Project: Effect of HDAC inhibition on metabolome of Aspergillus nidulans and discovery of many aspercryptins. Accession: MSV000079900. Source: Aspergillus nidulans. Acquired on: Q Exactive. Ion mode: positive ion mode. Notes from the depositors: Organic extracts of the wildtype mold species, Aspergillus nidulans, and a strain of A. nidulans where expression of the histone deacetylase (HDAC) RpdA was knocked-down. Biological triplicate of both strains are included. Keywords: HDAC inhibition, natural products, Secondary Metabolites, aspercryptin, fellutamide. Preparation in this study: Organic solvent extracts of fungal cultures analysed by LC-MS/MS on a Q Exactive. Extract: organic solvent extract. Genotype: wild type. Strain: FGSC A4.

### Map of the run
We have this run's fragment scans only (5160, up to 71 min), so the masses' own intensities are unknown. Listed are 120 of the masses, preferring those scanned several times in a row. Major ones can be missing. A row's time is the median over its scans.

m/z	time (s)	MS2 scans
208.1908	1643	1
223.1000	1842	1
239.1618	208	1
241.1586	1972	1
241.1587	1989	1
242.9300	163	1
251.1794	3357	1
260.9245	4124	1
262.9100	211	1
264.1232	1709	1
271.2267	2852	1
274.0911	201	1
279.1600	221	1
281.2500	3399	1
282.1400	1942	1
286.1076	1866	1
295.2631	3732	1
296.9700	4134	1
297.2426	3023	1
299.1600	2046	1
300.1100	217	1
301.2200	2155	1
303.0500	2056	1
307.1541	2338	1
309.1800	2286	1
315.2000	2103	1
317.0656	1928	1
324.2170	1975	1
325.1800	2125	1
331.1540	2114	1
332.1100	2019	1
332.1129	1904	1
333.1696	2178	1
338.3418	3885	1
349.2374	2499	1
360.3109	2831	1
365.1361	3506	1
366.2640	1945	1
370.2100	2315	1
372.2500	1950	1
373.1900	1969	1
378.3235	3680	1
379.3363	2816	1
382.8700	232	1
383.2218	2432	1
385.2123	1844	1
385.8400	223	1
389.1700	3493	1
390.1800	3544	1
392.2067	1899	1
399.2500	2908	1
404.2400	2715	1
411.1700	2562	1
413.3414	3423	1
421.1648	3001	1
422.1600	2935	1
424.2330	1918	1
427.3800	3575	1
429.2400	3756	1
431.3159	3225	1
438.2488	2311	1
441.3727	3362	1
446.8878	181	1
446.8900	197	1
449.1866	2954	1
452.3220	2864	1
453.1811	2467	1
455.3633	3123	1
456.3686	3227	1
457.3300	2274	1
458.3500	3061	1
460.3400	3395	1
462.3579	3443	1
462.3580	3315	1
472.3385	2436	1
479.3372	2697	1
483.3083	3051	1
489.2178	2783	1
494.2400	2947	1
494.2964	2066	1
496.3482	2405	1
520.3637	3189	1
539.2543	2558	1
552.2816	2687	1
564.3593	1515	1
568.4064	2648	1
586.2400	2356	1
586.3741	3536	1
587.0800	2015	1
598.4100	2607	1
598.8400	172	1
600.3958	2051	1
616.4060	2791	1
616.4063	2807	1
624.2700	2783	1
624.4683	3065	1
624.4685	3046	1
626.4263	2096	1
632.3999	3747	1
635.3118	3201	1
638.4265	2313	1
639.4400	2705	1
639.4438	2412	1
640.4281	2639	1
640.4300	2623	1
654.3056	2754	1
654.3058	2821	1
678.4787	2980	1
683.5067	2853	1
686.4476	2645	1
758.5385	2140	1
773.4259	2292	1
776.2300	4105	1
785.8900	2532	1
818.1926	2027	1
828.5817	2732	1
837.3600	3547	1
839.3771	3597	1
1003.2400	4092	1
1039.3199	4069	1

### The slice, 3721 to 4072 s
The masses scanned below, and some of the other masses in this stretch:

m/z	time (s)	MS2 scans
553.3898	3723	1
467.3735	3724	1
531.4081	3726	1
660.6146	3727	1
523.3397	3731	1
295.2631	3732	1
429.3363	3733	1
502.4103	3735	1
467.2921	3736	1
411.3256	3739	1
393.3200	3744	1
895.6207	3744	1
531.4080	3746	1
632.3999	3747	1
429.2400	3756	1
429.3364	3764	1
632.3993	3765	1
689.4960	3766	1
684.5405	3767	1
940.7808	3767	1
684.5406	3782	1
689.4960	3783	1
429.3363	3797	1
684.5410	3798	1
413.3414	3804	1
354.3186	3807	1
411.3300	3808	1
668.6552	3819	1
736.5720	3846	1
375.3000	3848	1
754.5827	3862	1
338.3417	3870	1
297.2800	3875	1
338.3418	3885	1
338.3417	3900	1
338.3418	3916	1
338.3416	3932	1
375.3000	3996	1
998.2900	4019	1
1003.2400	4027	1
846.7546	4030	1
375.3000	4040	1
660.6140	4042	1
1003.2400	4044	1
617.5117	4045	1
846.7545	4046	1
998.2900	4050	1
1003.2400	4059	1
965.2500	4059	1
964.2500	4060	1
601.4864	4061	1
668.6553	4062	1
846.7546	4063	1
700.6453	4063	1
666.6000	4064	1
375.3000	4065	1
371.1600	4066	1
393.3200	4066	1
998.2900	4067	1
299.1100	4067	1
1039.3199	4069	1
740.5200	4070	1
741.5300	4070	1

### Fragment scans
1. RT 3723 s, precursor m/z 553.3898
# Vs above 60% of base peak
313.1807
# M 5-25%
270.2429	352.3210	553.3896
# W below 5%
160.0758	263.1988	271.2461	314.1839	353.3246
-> Ion formula probably C30H58NaO5S+. Confidence 0.71.
Peaks:
- 263.1988: C15H28NaO2+
- 313.1807: C15H30NaO3S+
- 553.3896: C30H58NaO5S+ precursor
Ranked candidates for C30H58O5S [M+Na]+:
- 0.37 Didodecyl 3,3'-sulphinylbispropionate, CCCCCCCCCCCCOC(=O)CC[S+]([O-])CCC(=O)OCCCCCCCCCCCC
- 0.63 not listed

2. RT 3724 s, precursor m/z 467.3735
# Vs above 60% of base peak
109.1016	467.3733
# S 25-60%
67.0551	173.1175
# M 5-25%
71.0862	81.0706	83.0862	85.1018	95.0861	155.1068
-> Ion formula probably C28H51O5+. Confidence 0.81.
Peaks:
- 67.0551: C5H7+
- 71.0862: C5H11+
- 81.0706: C6H9+
- 83.0862: C6H11+
- 85.1018: C6H13+
- 95.0861: C7H11+
- 109.1016: C8H13+
- 155.1068: C9H15O2+
- 173.1175: C9H17O3+
- 467.3733: C28H51O5+ precursor

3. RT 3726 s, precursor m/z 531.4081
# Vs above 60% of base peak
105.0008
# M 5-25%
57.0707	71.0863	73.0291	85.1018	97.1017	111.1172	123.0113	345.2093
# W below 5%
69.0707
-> Level 3: C30H58O5S | [M+H]+ | CCCCCCCCCCCCOC(=O)CCSCCC(=O)OCCCCCCC(O)CCCCC or isomer Chain isomers are possible.
Peaks:
- 71.0863: C5H11+
- 73.0291: C3H5O2+
- 85.1018: C6H13+
- 97.1017: C7H13+
- 105.0008: C3H5O2S+
- 111.1172: C8H15+
- 123.0113: C3H7O3S+
- 345.2093: C18H33O4S+

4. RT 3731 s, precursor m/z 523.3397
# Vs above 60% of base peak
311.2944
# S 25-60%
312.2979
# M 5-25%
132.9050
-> Ion formula probably C28H52KO6+.
Peaks:
- 311.2944: C20H39O2+

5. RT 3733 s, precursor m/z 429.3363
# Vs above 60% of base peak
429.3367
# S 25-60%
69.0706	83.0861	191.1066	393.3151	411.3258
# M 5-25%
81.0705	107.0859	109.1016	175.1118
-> Level 3: C28H44O3 | [M+H]+ | Ergosterol peroxide or isomer | CC(C)C(C)C=CC(C)C1CCC2C1(C)CCC1C23C=CC2(CC(O)CCC12C)OO3. (Steroids and steroid derivatives).
Peaks:
- 69.0706: C5H9+
- 81.0705: C6H9+
- 83.0861: C6H11+
- 107.0859: C8H11+
- 109.1016: C8H13+
- 175.1118: C12H15O+
- 191.1066: C12H15O2+
- 393.3151: C28H41O+
- 411.3258: C28H43O2+
- 429.3367: C28H45O3+ precursor

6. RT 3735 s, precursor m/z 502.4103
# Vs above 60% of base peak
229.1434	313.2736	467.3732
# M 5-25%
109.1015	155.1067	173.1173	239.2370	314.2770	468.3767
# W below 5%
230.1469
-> Ion formula probably C28H56NO6+.
Peaks:
- 109.1015: C8H13+
- 155.1067: C9H15O2+
- 173.1173: C9H17O3+
- 229.1434: C12H21O4+
- 239.2370: C16H31O+
- 313.2736: C19H37O3+
- 467.3732: C28H51O5+

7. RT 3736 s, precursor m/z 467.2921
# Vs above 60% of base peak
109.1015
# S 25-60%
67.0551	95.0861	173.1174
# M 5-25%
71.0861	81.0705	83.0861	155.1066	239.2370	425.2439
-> Tentatively Ergosterol peroxide, CC(C)C(C)C=CC(C)C1CCC2C1(C)CCC1C23C=CC2(CC(O)CCC12C)OO3 or a related isomer (C28H44O3, [M+K]+). This ion alone may not settle the call. Confidence 0.56.
Peaks:
- 67.0551: C5H7+
- 71.0861: C5H11+
- 81.0705: C6H9+
- 83.0861: C6H11+
- 95.0861: C7H11+
- 109.1015: C8H13+
- 155.1066: C9H15O2+
- 173.1174: C9H17O3+
- 239.2370: C16H31O+

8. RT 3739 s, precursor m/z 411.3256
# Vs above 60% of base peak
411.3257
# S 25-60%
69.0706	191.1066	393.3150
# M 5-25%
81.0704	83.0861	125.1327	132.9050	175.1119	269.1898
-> Tentatively CC(C)C(C)C=CC(C)C1CCC2C3=C(CCC21C)C1(C)CCC(O)CC1=CC3=O or a related isomer (C28H42O2, [M+H]+). Confidence 0.51. Likely class: Steroids and steroid derivatives.
Peaks:
- 69.0706: C5H9+
- 81.0704: C6H9+
- 83.0861: C6H11+
- 125.1327: C9H17+
- 175.1119: C12H15O+
- 191.1066: C12H15O2+
- 269.1898: C19H25O+
- 393.3150: C28H41O+
- 411.3257: C28H43O2+ precursor
Ranked candidates:
- 0.44 CC(C)C(C)C=CC(C)C1CCC2C3=C(CCC21C)C1(C)CCC(O)CC1=CC3=O as [M+H]+
- 0.04 Ergosterol peroxide, CC(C)C(C)C=CC(C)C1CCC2C1(C)CCC1C23C=CC2(CC(O)CCC12C)OO3 as [M+H-H2O]+
- 0.52 not listed

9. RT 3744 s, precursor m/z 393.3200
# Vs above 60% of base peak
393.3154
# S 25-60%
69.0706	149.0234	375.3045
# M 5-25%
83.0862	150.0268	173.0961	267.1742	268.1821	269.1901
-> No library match. Formula: undetermined. Fragments with one fitting formula: 83.0862 C6H11+, 69.0706 C5H9+.

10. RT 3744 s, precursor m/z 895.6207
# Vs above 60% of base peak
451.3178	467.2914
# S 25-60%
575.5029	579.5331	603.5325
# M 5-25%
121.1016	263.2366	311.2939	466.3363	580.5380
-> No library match. Formula: undetermined. Fragments with one fitting formula: 121.1016 C9H13+.

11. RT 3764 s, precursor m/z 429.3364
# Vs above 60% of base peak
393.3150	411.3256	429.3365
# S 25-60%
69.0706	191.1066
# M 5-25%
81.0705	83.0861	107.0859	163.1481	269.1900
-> [M+H]+ of C28H44O3. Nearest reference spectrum Ergosterol peroxide, CC(C)C(C)C=CC(C)C1CCC2C1(C)CCC1C23C=CC2(CC(O)CCC12C)OO3; the fit is partial, so an isomer is as likely.
Peaks:
- 69.0706: C5H9+
- 81.0705: C6H9+
- 83.0861: C6H11+
- 107.0859: C8H11+
- 163.1481: C12H19+
- 191.1066: C12H15O2+
- 269.1900: C19H25O+
- 393.3150: C28H41O+
- 411.3256: C28H43O2+
- 429.3365: C28H45O3+ precursor

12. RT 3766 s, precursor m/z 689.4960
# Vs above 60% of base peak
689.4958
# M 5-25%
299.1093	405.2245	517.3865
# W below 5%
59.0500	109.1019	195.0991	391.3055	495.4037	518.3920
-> Ion formula probably C39H70NaO8+.
Peaks:
- 59.0500: C3H7O+
- 109.1019: C8H13+
- 195.0991: C9H16NaO3+
- 391.3055: C21H43O6+
- 405.2245: C21H34NaO6+
- 517.3865: C30H54NaO5+
- 689.4958: C39H70NaO8+ precursor

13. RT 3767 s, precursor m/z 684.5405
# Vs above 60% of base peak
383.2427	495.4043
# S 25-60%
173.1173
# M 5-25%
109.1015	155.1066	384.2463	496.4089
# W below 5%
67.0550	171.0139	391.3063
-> Ion formula probably C39H74NO8+.
Peaks:
- 67.0550: C5H7+
- 109.1015: C8H13+
- 155.1066: C9H15O2+
- 173.1173: C9H17O3+
- 383.2427: C21H35O6+
- 495.4043: C30H55O5+

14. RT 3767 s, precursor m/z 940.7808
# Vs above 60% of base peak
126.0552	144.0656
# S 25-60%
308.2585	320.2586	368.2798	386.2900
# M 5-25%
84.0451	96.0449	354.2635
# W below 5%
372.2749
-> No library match. Formula: undetermined. Fragments with one fitting formula: 144.0656 C6H10NO3+, 126.0552 C6H8NO2+, 96.0449 C5H6NO+, 84.0451 C4H6NO+.

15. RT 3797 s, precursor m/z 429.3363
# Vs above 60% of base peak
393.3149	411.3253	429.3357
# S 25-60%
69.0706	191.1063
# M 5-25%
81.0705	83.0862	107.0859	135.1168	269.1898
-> Tentatively Ergosterol peroxide, CC(C)C(C)C=CC(C)C1CCC2C1(C)CCC1C23C=CC2(CC(O)CCC12C)OO3 or a related isomer (C28H44O3, [M+H]+). Confidence 0.60.
Peaks:
- 69.0706: C5H9+
- 81.0705: C6H9+
- 83.0862: C6H11+
- 107.0859: C8H11+
- 135.1168: C10H15+
- 191.1063: C12H15O2+
- 269.1898: C19H25O+
- 393.3149: C28H41O+
- 411.3253: C28H43O2+
- 429.3357: C28H45O3+ precursor
Ranked candidates for C28H44O3 [M+H]+:
- 0.35 Ergosterol peroxide, CC(C)C(C)C=CC(C)C1CCC2C1(C)CCC1C23C=CC2(CC(O)CCC12C)OO3
- 0.15 3beta,5alpha-dihydroxyergosta-7,22-dien-6-one, CC(C)C(C)C=CC(C)C1CCC2C3=CC(=O)C4(O)CC(O)CCC4(C)C3CCC21C
- 0.04 CC(C)C(C)C=CC(C)C1CCC2C3=CC(=O)C4CCCC(O)(O)C4(C)C3CCC21C
- 0.04 CC(C)C(C)C=CC(C)C1CCC2(C)C1CCC1C3(C)CCC(O)CC34C=CC12OO4
- 0.03 Ananstrep C, CC(C)C(C)C=CC(C)C1CCC2C3=C(CCC21C)C1(C)CCC(O)CC12OC2C3O
- 0.39 not listed

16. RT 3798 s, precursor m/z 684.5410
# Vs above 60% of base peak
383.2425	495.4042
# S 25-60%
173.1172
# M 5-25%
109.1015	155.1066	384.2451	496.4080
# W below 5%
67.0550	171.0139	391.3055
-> Ion formula probably C39H74NO8+.
Peaks:
- 67.0550: C5H7+
- 109.1015: C8H13+
- 155.1066: C9H15O2+
- 173.1172: C9H17O3+
- 383.2425: C21H35O6+
- 391.3055: C21H43O6+
- 495.4042: C30H55O5+

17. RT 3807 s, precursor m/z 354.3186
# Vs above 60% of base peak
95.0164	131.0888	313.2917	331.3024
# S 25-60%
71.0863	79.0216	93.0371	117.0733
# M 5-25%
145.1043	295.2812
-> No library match. Formula: undetermined. Fragments with one fitting formula: 71.0863 C5H11+.

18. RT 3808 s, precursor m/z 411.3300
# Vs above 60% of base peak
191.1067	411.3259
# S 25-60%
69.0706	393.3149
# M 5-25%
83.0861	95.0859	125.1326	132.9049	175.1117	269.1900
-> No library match. Formula: undetermined. Fragments with one fitting formula: 125.1326 C9H17+, 95.0859 C7H11+, 83.0861 C6H11+, 69.0706 C5H9+.

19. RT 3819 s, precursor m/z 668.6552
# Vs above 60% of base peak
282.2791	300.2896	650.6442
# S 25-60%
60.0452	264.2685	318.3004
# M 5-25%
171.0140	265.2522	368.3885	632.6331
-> C42H86NO4+; most likely C42H85NO4 as [M+H]+. No structure assigned. Confidence 0.96. Likely class: Sphingolipids.
Peaks:
- 60.0452: C2H6NO+
- 264.2685: C18H34N+
- 282.2791: C18H36NO+
- 300.2896: C18H38NO2+
- 318.3004: C18H40NO3+
- 368.3885: C24H50NO+
- 650.6442: C42H84NO3+

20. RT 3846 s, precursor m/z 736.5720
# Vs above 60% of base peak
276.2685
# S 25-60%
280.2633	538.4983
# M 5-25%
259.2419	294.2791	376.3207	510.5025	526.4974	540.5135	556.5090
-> C43H78NO8+; most likely C43H77NO8 as [M+H]+. No structure assigned. Confidence 0.91.
Peaks:
- 259.2419: C19H31+
- 276.2685: C19H34N+
- 280.2633: C18H34NO+
- 294.2791: C19H36NO+
- 376.3207: C24H42NO2+
- 538.4983: C37H64NO+
- 556.5090: C37H66NO2+

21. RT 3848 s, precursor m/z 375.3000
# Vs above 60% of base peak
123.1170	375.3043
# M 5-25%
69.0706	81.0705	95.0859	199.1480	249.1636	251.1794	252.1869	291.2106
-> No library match. Tentative formulas, best first: C23H39N2O2+, score 0.21. Fragments with one fitting formula: 123.1170 C9H15+, 95.0859 C7H11+, 81.0705 C6H9+, 69.0706 C5H9+.

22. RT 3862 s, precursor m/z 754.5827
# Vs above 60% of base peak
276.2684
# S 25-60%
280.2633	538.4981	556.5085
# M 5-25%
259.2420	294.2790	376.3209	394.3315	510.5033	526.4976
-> C43H80NO9+; most likely C43H79NO9 as [M+H]+. No structure assigned. Confidence 0.97.
Peaks:
- 259.2420: C19H31+
- 276.2684: C19H34N+
- 280.2633: C18H34NO+
- 294.2790: C19H36NO+
- 376.3209: C24H42NO2+
- 394.3315: C24H44NO3+
- 510.5033: C36H64N+

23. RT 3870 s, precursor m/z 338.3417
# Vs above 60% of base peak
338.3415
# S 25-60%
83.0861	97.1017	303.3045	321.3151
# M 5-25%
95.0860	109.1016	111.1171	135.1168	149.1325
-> C22H43NO, seen as [M+H]+: FA 22:1 amide.
Peaks:
- 83.0861: C6H11+
- 95.0860: C7H11+
- 97.1017: C7H13+
- 109.1016: C8H13+
- 111.1171: C8H15+
- 135.1168: C10H15+
- 149.1325: C11H17+
- 303.3045: C22H39+
- 321.3151: C22H41O+
- 338.3415: C22H44NO+ precursor

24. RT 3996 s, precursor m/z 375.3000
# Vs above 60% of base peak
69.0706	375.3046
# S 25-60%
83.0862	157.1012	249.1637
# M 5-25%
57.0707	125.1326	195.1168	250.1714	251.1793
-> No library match. Tentative formulas, best first: C23H39N2O2+, score 0.41. Fragments with one fitting formula: 157.1012 C12H13+, 125.1326 C9H17+, 83.0862 C6H11+, 69.0706 C5H9+, 57.0707 C4H9+.

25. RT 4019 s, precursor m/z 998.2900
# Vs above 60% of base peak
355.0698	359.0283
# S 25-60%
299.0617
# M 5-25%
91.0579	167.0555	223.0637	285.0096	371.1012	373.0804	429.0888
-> Likely siloxane background ion. Confidence 0.95.

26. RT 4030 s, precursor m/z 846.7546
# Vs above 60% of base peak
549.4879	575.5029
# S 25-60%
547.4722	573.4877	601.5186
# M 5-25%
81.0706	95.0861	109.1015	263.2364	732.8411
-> Level 3: TG 50:3 | C53H96O6 | [M+NH4]+.
Peaks:
- 81.0706: C6H9+
- 95.0861: C7H11+
- 109.1015: C8H13+
- 547.4722: C35H63O4+
- 549.4879: C35H65O4+
- 573.4877: C37H65O4+
- 575.5029: C37H67O4+
- 601.5186: C39H69O4+

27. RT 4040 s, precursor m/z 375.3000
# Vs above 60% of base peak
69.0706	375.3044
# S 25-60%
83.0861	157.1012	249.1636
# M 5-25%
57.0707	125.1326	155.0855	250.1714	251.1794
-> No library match. Tentative formulas, best first: C23H39N2O2+, score 0.45. Fragments with one fitting formula: 157.1012 C12H13+, 155.0855 C12H11+, 125.1326 C9H17+, 83.0861 C6H11+, 69.0706 C5H9+, 57.0707 C4H9+.

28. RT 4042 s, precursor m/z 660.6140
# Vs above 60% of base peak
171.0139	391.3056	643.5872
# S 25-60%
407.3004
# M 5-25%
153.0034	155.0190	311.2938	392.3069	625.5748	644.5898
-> Ion formula probably C39H82NO6+. Confidence 0.53.
Peaks:
- 391.3056: C21H43O6+
- 643.5872: C39H79O6+

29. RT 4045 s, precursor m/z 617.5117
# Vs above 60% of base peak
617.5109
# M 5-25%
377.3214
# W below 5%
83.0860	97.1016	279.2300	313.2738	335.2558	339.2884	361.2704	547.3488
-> The ion is C37H70NaO5+.

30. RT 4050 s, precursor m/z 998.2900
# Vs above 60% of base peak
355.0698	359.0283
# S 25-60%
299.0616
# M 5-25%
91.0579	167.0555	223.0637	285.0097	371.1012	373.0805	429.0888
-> Likely siloxane background ion. Confidence 0.95.

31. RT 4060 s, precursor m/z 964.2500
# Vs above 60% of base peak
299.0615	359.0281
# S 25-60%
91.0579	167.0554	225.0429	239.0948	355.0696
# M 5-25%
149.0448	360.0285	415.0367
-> Likely siloxane background ion. Confidence 0.95.

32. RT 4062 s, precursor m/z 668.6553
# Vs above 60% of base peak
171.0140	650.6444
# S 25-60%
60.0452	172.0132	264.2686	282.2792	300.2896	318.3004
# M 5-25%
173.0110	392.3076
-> C42H86NO4+; most likely C42H85NO4 as [M+H]+. No structure assigned. Confidence 0.98. Likely class: Sphingolipids.
Peaks:
- 60.0452: C2H6NO+
- 264.2686: C18H34N+
- 282.2792: C18H36NO+
- 300.2896: C18H38NO2+
- 318.3004: C18H40NO3+
- 650.6444: C42H84NO3+

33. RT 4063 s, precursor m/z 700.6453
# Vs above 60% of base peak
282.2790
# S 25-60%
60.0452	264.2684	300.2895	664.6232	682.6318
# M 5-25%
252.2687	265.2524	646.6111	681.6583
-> C42H86NO6+; most likely C42H85NO6 as [M+H]+. No structure assigned. Confidence 0.95. Likely class: Sphingolipids.
Peaks:
- 60.0452: C2H6NO+
- 252.2687: C17H34N+
- 264.2684: C18H34N+
- 265.2524: C18H33O+
- 282.2790: C18H36NO+
- 300.2895: C18H38NO2+
- 664.6232: C42H82NO4+

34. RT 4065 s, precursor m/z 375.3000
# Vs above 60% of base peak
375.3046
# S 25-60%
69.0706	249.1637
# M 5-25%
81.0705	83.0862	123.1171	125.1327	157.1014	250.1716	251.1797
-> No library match. Tentative formulas, best first: C23H39N2O2+, score 0.27. Fragments with one fitting formula: 157.1014 C12H13+, 125.1327 C9H17+, 123.1171 C9H15+, 83.0862 C6H11+, 81.0705 C6H9+, 69.0706 C5H9+.

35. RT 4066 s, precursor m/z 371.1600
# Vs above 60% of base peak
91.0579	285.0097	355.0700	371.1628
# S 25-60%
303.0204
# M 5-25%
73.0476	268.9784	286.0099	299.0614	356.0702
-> Likely siloxane background ion. Confidence 0.95.

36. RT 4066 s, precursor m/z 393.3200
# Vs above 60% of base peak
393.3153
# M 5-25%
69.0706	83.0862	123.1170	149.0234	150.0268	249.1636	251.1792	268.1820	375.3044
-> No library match. Formula: undetermined. Fragments with one fitting formula: 123.1170 C9H15+, 83.0862 C6H11+, 69.0706 C5H9+.

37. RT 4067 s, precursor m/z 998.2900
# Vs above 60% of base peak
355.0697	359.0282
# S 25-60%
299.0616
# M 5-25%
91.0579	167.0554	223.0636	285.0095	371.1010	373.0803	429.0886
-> Likely siloxane background ion. Confidence 0.95.

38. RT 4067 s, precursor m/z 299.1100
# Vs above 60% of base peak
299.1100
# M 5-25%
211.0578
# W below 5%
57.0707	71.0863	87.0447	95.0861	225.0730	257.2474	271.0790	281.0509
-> Tentatively Triethyl citrate, CCOC(=O)CC(O)(CC(=O)OCC)C(=O)OCC or a related isomer (C12H20O7, [M+Na]+). Confidence 0.63.
Peaks:
- 57.0707: C4H9+
- 71.0863: C5H11+
- 87.0447: C4H7O2+
- 95.0861: C7H11+
- 211.0578: C8H12NaO5+
- 225.0730: C9H14NaO5+
- 271.0790: C10H16NaO7+
- 299.1100: C12H20NaO7+ precursor
Ranked candidates for C12H20O7 [M+Na]+:
- 0.43 Triethyl citrate, CCOC(=O)CC(O)(CC(=O)OCC)C(=O)OCC
- 0.57 not listed

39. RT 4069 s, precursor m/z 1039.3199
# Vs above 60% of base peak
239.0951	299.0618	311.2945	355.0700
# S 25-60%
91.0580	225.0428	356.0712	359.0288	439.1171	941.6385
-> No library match. Formula: undetermined.

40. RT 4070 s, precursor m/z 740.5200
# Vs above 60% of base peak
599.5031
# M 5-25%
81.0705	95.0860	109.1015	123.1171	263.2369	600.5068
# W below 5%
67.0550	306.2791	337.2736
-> C39H76NNaO8P+; most likely C39H76NO8P as [M+Na]+. No structure assigned. Confidence 0.89. Likely class: Glycerophospholipids. This ion alone may not settle the call.
Peaks:
- 67.0550: C5H7+
- 81.0705: C6H9+
- 95.0860: C7H11+
- 109.1015: C8H13+
- 123.1171: C9H15+
- 263.2369: C18H31O+
- 306.2791: C20H36NO+
- 599.5031: C37H68NaO4+

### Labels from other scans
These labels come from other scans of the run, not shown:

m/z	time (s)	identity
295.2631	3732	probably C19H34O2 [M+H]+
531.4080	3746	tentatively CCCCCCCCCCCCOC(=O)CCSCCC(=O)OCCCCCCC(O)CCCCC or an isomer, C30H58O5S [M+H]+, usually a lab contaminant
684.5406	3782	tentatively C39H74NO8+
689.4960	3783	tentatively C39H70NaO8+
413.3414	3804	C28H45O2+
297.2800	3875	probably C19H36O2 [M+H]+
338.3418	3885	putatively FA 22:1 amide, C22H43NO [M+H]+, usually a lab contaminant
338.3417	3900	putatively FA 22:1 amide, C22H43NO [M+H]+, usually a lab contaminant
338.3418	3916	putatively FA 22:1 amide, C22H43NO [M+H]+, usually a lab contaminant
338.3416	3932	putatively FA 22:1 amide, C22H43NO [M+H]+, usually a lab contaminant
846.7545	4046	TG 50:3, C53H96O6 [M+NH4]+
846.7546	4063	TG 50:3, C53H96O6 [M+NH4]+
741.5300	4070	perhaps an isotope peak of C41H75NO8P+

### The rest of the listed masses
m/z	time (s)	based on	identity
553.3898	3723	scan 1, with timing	probably [M+Na]+ of the molecule that gives 531.4081 (tentatively CCCCCCCCCCCCOC(=O)CCSCCC(=O)OCCCCCCC(O)CCCCC or an isomer), usually a lab contaminant
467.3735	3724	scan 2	tentatively C28H51O5+
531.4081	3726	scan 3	tentatively CCCCCCCCCCCCOC(=O)CCSCCC(=O)OCCCCCCC(O)CCCCC or an isomer, C30H58O5S [M+H]+, usually a lab contaminant
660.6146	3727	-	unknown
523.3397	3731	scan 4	tentatively C28H52KO6+
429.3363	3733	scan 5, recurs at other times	tentatively Ergosterol peroxide or an isomer, C28H44O3 [M+H]+ (perhaps background, or a peak's tail)
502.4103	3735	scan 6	tentatively C28H56NO6+
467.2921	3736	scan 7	tentatively Ergosterol peroxide or an isomer, C28H44O3 [M+K]+
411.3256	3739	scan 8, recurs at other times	tentatively CC(C)C(C)C=CC(C)C1CCC2C3=C(CCC21C)C1(C)CCC(O)CC1=CC3=O or an isomer, C28H42O2 [M+H]+ (perhaps background, or a peak's tail)
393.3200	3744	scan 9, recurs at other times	unknown (perhaps background, or a peak's tail)
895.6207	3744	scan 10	unknown
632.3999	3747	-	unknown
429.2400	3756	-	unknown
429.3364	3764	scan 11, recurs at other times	tentatively Ergosterol peroxide or an isomer, C28H44O3 [M+H]+ (perhaps background, or a peak's tail)
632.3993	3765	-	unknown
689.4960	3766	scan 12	tentatively C39H70NaO8+
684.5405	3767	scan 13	tentatively C39H74NO8+
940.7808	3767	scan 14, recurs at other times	unknown (perhaps background, or a peak's tail)
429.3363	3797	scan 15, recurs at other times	tentatively Ergosterol peroxide or an isomer, C28H44O3 [M+H]+ (perhaps background, or a peak's tail)
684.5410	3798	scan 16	tentatively C39H74NO8+
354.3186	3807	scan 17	unknown
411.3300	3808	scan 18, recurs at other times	unknown (perhaps background, or a peak's tail)
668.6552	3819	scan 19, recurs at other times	probably C42H85NO4 [M+H]+ (perhaps background, or a peak's tail)
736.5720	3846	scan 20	probably C43H77NO8 [M+H]+
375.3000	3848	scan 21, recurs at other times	unknown (perhaps background, or a peak's tail)
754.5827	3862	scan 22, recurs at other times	probably C43H79NO9 [M+H]+ (perhaps background, or a peak's tail)
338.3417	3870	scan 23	putatively FA 22:1 amide, C22H43NO [M+H]+, usually a lab contaminant
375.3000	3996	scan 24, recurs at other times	unknown (perhaps background, or a peak's tail)
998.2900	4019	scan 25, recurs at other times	probably a siloxane background ion (perhaps background, or a peak's tail)
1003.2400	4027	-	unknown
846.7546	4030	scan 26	TG 50:3, C53H96O6 [M+NH4]+
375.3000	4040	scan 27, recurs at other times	unknown (perhaps background, or a peak's tail)
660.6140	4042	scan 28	tentatively C39H82NO6+
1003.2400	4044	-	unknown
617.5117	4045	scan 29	probably C37H70NaO5+
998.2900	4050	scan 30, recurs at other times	probably a siloxane background ion (perhaps background, or a peak's tail)
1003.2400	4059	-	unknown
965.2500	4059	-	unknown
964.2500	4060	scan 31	probably a siloxane background ion
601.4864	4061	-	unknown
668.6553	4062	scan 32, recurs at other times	probably C42H85NO4 [M+H]+ (perhaps background, or a peak's tail)
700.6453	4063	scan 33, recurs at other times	probably C42H85NO6 [M+H]+ (perhaps background, or a peak's tail)
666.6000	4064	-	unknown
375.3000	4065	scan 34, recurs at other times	unknown (perhaps background, or a peak's tail)
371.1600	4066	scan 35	probably a siloxane background ion
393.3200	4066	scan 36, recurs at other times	unknown (perhaps background, or a peak's tail)
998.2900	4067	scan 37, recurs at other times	probably a siloxane background ion (perhaps background, or a peak's tail)
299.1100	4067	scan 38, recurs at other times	tentatively Triethyl citrate or an isomer, C12H20O7 [M+Na]+, usually a lab contaminant (perhaps background, or a peak's tail)
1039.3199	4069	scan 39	unknown
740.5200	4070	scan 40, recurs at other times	probably C39H76NO8P [M+Na]+ (perhaps background, or a peak's tail)

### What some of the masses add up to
- At 3726 s, 2 masses probably come from one molecule, tentatively CCCCCCCCCCCCOC(=O)CCSCCC(=O)OCCCCCCC(O)CCCCC or an isomer (C30H58O5S), usually a lab contaminant: 531.4081 [M+H]+ and 553.3898 [M+Na]+.